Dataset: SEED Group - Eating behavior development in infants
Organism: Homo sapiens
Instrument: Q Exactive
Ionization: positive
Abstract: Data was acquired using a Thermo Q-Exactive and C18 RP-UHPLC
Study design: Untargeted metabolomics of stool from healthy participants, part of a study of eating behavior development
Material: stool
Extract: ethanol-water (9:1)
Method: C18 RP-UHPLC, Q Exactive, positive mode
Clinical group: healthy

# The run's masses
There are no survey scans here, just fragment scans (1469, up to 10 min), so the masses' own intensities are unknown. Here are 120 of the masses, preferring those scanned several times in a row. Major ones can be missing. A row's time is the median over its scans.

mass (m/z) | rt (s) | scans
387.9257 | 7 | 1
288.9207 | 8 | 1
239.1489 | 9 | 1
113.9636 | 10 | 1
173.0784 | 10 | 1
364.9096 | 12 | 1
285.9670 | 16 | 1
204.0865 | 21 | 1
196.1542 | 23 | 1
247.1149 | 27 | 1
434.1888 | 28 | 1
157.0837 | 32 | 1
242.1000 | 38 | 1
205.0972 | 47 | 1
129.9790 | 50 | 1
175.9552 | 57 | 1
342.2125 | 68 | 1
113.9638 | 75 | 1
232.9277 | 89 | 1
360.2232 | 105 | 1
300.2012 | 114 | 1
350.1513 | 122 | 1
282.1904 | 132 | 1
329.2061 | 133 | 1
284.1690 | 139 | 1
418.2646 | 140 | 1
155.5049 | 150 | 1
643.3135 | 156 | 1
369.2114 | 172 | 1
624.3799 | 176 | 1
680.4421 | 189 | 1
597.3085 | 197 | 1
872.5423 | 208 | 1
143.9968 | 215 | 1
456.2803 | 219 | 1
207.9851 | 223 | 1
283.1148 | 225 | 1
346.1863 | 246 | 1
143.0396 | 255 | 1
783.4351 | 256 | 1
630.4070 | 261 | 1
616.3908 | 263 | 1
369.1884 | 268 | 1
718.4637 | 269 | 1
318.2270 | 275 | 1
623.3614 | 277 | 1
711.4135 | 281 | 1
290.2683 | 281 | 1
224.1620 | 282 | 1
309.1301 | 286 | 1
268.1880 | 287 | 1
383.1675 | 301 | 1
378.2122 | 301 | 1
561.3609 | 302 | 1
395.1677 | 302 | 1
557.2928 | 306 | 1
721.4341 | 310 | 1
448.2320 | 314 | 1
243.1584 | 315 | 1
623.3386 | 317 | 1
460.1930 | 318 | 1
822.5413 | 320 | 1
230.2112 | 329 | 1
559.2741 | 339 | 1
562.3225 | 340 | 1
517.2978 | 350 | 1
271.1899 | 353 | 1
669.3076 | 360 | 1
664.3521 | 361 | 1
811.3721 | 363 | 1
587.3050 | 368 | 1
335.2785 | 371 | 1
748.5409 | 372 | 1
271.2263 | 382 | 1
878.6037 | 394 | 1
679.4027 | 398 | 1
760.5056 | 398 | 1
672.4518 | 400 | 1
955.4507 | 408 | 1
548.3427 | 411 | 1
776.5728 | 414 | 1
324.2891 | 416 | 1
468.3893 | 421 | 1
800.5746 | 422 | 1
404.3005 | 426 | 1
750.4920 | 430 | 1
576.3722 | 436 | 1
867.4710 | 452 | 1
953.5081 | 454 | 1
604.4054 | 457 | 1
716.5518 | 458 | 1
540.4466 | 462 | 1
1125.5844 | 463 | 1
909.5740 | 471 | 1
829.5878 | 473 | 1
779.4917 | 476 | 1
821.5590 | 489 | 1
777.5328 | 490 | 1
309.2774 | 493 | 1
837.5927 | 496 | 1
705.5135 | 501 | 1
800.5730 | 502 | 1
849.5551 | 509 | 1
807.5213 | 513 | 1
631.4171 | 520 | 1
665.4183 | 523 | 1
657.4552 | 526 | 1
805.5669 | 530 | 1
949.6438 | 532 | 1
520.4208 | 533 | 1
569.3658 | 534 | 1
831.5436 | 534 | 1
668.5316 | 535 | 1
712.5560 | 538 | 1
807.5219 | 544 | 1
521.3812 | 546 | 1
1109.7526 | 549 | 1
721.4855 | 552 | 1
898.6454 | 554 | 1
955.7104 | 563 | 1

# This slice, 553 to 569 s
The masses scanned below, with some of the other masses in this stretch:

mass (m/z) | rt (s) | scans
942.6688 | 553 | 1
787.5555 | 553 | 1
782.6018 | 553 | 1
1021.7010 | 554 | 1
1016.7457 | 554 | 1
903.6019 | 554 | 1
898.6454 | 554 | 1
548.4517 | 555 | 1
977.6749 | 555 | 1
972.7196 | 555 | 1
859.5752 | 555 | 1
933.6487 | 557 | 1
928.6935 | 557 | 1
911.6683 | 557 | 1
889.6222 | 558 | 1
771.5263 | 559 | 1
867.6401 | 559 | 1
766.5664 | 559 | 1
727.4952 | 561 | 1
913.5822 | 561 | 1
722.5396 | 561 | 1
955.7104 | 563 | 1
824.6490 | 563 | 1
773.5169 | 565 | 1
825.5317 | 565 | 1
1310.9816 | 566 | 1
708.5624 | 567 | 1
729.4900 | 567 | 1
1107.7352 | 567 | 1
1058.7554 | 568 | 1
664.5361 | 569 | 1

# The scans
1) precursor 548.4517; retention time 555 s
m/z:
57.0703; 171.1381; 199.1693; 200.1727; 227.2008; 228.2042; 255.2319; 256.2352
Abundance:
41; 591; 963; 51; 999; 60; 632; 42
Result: Ion formula probably C30H62NO7+. Likely class: Fatty Acyls.
Peaks:
  m/z 57.0703 C4H9+
  m/z 171.1381 C10H19O2+
  m/z 199.1693 C12H23O2+
  m/z 227.2008 C14H27O2+
  m/z 255.2319 C16H31O2+

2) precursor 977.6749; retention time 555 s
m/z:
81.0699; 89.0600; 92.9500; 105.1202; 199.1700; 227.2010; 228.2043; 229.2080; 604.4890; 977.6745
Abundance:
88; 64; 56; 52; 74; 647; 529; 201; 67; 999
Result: [M+Na]+ of C50H98O16; a weak lead is CCCCCCCCCCCC(=O)OCCOCCOCCOCCOCCOCCOCCOCCOCCOCCOCCOCCOCCOC(=O)CCCCCCCCCCC or something close to it.
Peaks:
  m/z 81.0699 C6H9+
  m/z 89.0600 C4H9O2+
  m/z 199.1700 C12H23O2+
  m/z 227.2010 C14H27O2+
  m/z 977.6745 C50H98NaO16+ precursor

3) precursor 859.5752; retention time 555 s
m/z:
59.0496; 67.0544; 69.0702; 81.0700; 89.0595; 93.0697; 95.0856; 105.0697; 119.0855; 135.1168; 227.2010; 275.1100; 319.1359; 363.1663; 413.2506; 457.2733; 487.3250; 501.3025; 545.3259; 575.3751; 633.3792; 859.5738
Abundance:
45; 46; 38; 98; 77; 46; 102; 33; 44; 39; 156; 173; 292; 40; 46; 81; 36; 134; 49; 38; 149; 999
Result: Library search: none. No confident formula. Low-mass fragments fit 135.1168 C10H15+, 119.0855 C9H11+, 105.0697 C8H9+, 95.0856 C7H11+, 93.0697 C7H9+, 89.0595 C4H9O2+, 81.0700 C6H9+, 69.0702 C5H9+, 67.0544 C5H7+, 59.0496 C3H7O+. Commonly read as 89.0595 (polyethylene glycol unit), though other structures fit.

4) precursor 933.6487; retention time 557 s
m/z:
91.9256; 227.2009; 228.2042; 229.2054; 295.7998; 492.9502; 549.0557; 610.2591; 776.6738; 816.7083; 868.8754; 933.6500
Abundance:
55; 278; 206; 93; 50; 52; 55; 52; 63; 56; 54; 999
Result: Ion formula probably C50H93O15+. A better scan would help confirm this.

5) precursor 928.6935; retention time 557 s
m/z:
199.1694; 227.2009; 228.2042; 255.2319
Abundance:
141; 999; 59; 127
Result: [M+NH4]+ of C48H94O15; a weak lead is CCCCCCCCCCCC(=O)OCCOCCOCCOCCOCCOCCOCCOCCOCCOCCOCCOCCOC(=O)CCCCCCCCCCC or something close to it. Likely class: Glycerolipids.
Peaks:
  m/z 199.1694 C12H23O2+
  m/z 227.2009 C14H27O2+
  m/z 255.2319 C16H31O2+

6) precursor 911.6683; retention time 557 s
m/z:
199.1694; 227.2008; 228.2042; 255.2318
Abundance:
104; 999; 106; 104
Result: Elutes with scan 5, and the two masses fit one molecule, C48H94O15, as [M+NH4]+ there and [M+H]+ here. The ion is then C48H95O15+.
Peaks:
  m/z 199.1694 C12H23O2+
  m/z 227.2008 C14H27O2+
  m/z 255.2318 C16H31O2+

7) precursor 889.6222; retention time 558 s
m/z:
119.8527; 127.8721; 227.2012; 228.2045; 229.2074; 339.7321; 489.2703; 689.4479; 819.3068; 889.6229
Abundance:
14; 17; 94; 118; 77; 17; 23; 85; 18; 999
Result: Ion formula probably C46H90NaO14+.

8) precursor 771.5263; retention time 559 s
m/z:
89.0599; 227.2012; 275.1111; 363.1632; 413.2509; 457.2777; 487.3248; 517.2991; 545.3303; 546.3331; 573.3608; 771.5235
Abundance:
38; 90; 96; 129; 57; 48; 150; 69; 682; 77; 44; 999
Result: Ion formula probably C40H76NaO12+.
Peaks:
  m/z 89.0599 C4H9O2+
  m/z 227.2012 C14H27O2+
  m/z 275.1111 C10H20NaO7+
  m/z 363.1632 C14H28NaO9+
  m/z 413.2509 C20H38NaO7+
  m/z 573.3608 C28H54NaO10+
  m/z 771.5235 C40H76NaO12+ precursor

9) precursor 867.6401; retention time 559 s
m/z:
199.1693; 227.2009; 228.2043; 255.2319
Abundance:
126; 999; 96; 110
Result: [M+H]+ of C46H90O14; a weak lead is CCCCCCCCCCCC(=O)OCCOCCOCCOCCOCCOCCOCCOCCOCCOCCOCCOC(=O)CCCCCCCCCCC or something close to it. Another ion of the same compound would help confirm this.
Peaks:
  m/z 199.1693 C12H23O2+
  m/z 227.2009 C14H27O2+
  m/z 255.2319 C16H31O2+

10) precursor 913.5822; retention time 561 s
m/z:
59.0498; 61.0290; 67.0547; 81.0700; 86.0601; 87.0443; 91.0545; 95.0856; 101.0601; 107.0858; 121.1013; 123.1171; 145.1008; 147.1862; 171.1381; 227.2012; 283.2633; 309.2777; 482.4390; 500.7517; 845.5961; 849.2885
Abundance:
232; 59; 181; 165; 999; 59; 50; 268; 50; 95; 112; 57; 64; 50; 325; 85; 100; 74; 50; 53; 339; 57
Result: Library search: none. No confident formula. Low-mass fragments fit 171.1381 C10H19O2+, 145.1008 C11H13+, 123.1171 C9H15+, 121.1013 C9H13+, 107.0858 C8H11+, 101.0601 C5H9O2+, 95.0856 C7H11+, 91.0545 C7H7+, 87.0443 C4H7O2+, 86.0601 C4H8NO+, 81.0700 C6H9+, 67.0547 C5H7+, 61.0290 C2H5O2+, 59.0498 C3H7O+.

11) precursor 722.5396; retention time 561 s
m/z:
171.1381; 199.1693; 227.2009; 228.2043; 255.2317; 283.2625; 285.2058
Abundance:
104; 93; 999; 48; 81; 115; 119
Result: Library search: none. Tentative formulas, best first: C38H76NO11+ 0.46. Low-mass fragments fit 171.1381 C10H19O2+.

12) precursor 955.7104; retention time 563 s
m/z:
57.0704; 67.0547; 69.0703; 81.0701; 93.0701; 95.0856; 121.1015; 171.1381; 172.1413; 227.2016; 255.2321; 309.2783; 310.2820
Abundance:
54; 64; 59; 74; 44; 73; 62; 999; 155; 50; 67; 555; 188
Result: Ion formula probably C50H100NO15+. What was isolated is the M+1 isotope of that ion.

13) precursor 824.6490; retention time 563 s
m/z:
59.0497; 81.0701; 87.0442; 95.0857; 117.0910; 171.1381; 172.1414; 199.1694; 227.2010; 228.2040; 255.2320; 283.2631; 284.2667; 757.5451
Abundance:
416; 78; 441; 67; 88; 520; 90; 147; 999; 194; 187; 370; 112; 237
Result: Ion formula probably C44H90NO12+. A better scan would help confirm this.
Peaks:
  m/z 59.0497 C3H7O+
  m/z 81.0701 C6H9+
  m/z 87.0442 C4H7O2+
  m/z 95.0857 C7H11+
  m/z 117.0910 C6H13O2+
  m/z 171.1381 C10H19O2+
  m/z 199.1694 C12H23O2+
  m/z 227.2010 C14H27O2+
  m/z 255.2320 C16H31O2+
  m/z 283.2631 C18H35O2+
Chance of each structure for C44H86O12 [M+NH4]+:
  CCCCCCCCCCCCCC(=O)OCCOCCOCCOCCOCCOCCOCCOCCOCCOC(=O)CCCCCCCCCCC (in silico) 0.12
  other 0.88

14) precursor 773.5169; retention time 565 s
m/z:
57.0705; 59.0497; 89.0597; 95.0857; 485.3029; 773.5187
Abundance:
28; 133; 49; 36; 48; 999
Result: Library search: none. No confident formula. Low-mass fragments fit 95.0857 C7H11+, 89.0597 C4H9O2+, 59.0497 C3H7O+, 57.0705 C4H9+. Commonly read as 89.0597 (polyethylene glycol unit), though other structures fit.

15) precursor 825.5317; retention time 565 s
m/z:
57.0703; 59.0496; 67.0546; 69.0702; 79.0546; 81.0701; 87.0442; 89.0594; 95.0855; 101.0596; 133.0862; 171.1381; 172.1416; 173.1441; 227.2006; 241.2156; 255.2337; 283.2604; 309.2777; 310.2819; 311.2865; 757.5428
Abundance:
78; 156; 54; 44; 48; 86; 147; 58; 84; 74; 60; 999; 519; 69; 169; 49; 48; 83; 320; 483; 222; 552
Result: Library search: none. No confident formula. Low-mass fragments fit 171.1381 C10H19O2+, 101.0596 C5H9O2+, 95.0855 C7H11+, 89.0594 C4H9O2+, 87.0442 C4H7O2+, 81.0701 C6H9+, 67.0546 C5H7+, 59.0496 C3H7O+, 57.0703 C4H9+.

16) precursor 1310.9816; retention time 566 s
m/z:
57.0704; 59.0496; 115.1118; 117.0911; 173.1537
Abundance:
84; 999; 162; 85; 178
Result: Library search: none. No confident formula. Low-mass fragments fit 173.1537 C10H21O2+, 117.0911 C6H13O2+, 115.1118 C7H15O+, 59.0496 C3H7O+, 57.0704 C4H9+.

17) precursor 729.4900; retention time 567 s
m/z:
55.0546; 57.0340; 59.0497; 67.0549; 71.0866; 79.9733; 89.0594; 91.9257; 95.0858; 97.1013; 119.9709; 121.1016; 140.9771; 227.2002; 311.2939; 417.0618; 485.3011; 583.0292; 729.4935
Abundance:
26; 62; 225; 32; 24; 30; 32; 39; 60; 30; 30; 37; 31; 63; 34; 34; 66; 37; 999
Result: Ion formula probably C38H74KO10+. Another ion of the same compound would help confirm this.
Peaks:
  m/z 55.0546 C4H7+
  m/z 57.0340 C3H5O+
  m/z 59.0497 C3H7O+
  m/z 67.0549 C5H7+
  m/z 95.0858 C7H11+
  m/z 97.1013 C7H13+
  m/z 121.1016 C9H13+
  m/z 227.2002 C14H27O2+
  m/z 311.2939 C20H39O2+
  m/z 729.4935 C38H74KO10+ precursor

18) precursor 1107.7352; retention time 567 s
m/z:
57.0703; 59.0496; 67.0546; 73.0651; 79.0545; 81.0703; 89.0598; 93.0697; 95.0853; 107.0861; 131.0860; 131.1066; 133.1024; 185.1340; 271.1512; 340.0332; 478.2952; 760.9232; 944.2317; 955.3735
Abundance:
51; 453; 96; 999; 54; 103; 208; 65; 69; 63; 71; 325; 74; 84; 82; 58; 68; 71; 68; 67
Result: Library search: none. No confident formula. Low-mass fragments fit 131.1066 C7H15O2+, 131.0860 C10H11+, 107.0861 C8H11+, 95.0853 C7H11+, 93.0697 C7H9+, 89.0598 C4H9O2+, 81.0703 C6H9+, 79.0545 C6H7+, 73.0651 C4H9O+, 67.0546 C5H7+, 59.0496 C3H7O+, 57.0703 C4H9+. Commonly read as 89.0598 (polyethylene glycol unit), though other structures fit.

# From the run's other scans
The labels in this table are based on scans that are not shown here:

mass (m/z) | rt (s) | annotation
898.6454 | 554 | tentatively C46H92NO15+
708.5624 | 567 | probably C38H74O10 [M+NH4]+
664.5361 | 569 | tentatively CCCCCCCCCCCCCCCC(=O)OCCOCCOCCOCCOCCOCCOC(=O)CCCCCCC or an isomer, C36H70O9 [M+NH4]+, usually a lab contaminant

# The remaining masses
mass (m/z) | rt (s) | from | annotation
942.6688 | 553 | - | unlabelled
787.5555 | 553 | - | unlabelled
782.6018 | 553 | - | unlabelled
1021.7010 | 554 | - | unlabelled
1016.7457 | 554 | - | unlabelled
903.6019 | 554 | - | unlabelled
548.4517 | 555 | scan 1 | tentatively C30H62NO7+
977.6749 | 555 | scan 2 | tentatively CCCCCCCCCCCC(=O)OCCOCCOCCOCCOCCOCCOCCOCCOCCOCCOCCOCCOCCOC(=O)CCCCCCCCCCC or an isomer, C50H98O16 [M+Na]+, usually a lab contaminant
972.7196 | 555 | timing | probably [M+NH4]+ of the molecule that gives 977.6749 (C50H98O16), usually a lab contaminant
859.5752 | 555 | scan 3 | unlabelled
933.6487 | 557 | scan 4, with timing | tentatively C50H93O15+, though it may just be [M+Na]+ of the molecule that gives 928.6935 (C48H94O15), usually a lab contaminant
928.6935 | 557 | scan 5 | tentatively CCCCCCCCCCCC(=O)OCCOCCOCCOCCOCCOCCOCCOCCOCCOCCOCCOCCOC(=O)CCCCCCCCCCC or an isomer, C48H94O15 [M+NH4]+, usually a lab contaminant
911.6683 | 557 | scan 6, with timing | probably [M+H]+ of the molecule that gives 928.6935 (C48H94O15), usually a lab contaminant
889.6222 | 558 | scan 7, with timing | probably [M+Na]+ of the molecule that gives 867.6401 (C46H90O14), usually a lab contaminant
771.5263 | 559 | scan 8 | tentatively C40H76NaO12+
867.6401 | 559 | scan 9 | tentatively CCCCCCCCCCCC(=O)OCCOCCOCCOCCOCCOCCOCCOCCOCCOCCOCCOC(=O)CCCCCCCCCCC or an isomer, C46H90O14 [M+H]+, usually a lab contaminant
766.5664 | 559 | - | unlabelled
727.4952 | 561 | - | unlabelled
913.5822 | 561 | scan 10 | unlabelled
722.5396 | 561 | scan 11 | unlabelled
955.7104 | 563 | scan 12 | perhaps an isotope peak of C50H100NO15+
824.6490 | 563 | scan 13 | tentatively C44H90NO12+
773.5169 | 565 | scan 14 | unlabelled
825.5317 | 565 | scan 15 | unlabelled
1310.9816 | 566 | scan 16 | unlabelled
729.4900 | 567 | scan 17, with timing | probably [M+K]+ of the molecule that gives 708.5624 (C38H74O10)
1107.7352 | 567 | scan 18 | unlabelled
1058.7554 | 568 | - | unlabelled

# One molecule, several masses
- At 555 s, 2 masses probably come from one molecule, tentatively CCCCCCCCCCCC(=O)OCCOCCOCCOCCOCCOCCOCCOCCOCCOCCOCCOCCOCCOC(=O)CCCCCCCCCCC or an isomer (C50H98O16), usually a lab contaminant: 977.6749 [M+Na]+ and 972.7196 [M+NH4]+.
- At 557 s, 2 masses probably come from one molecule, tentatively CCCCCCCCCCCC(=O)OCCOCCOCCOCCOCCOCCOCCOCCOCCOCCOCCOCCOC(=O)CCCCCCCCCCC or an isomer (C48H94O15), usually a lab contaminant: 928.6935 [M+NH4]+ and 911.6683 [M+H]+.
- At 559 s, 2 masses probably come from one molecule, tentatively CCCCCCCCCCCC(=O)OCCOCCOCCOCCOCCOCCOCCOCCOCCOCCOCCOC(=O)CCCCCCCCCCC or an isomer (C46H90O14), usually a lab contaminant: 867.6401 [M+H]+ and 889.6222 [M+Na]+.
- At 567 s, 2 masses probably come from one molecule, C38H74O10: 708.5624 [M+NH4]+ and 729.4900 [M+K]+.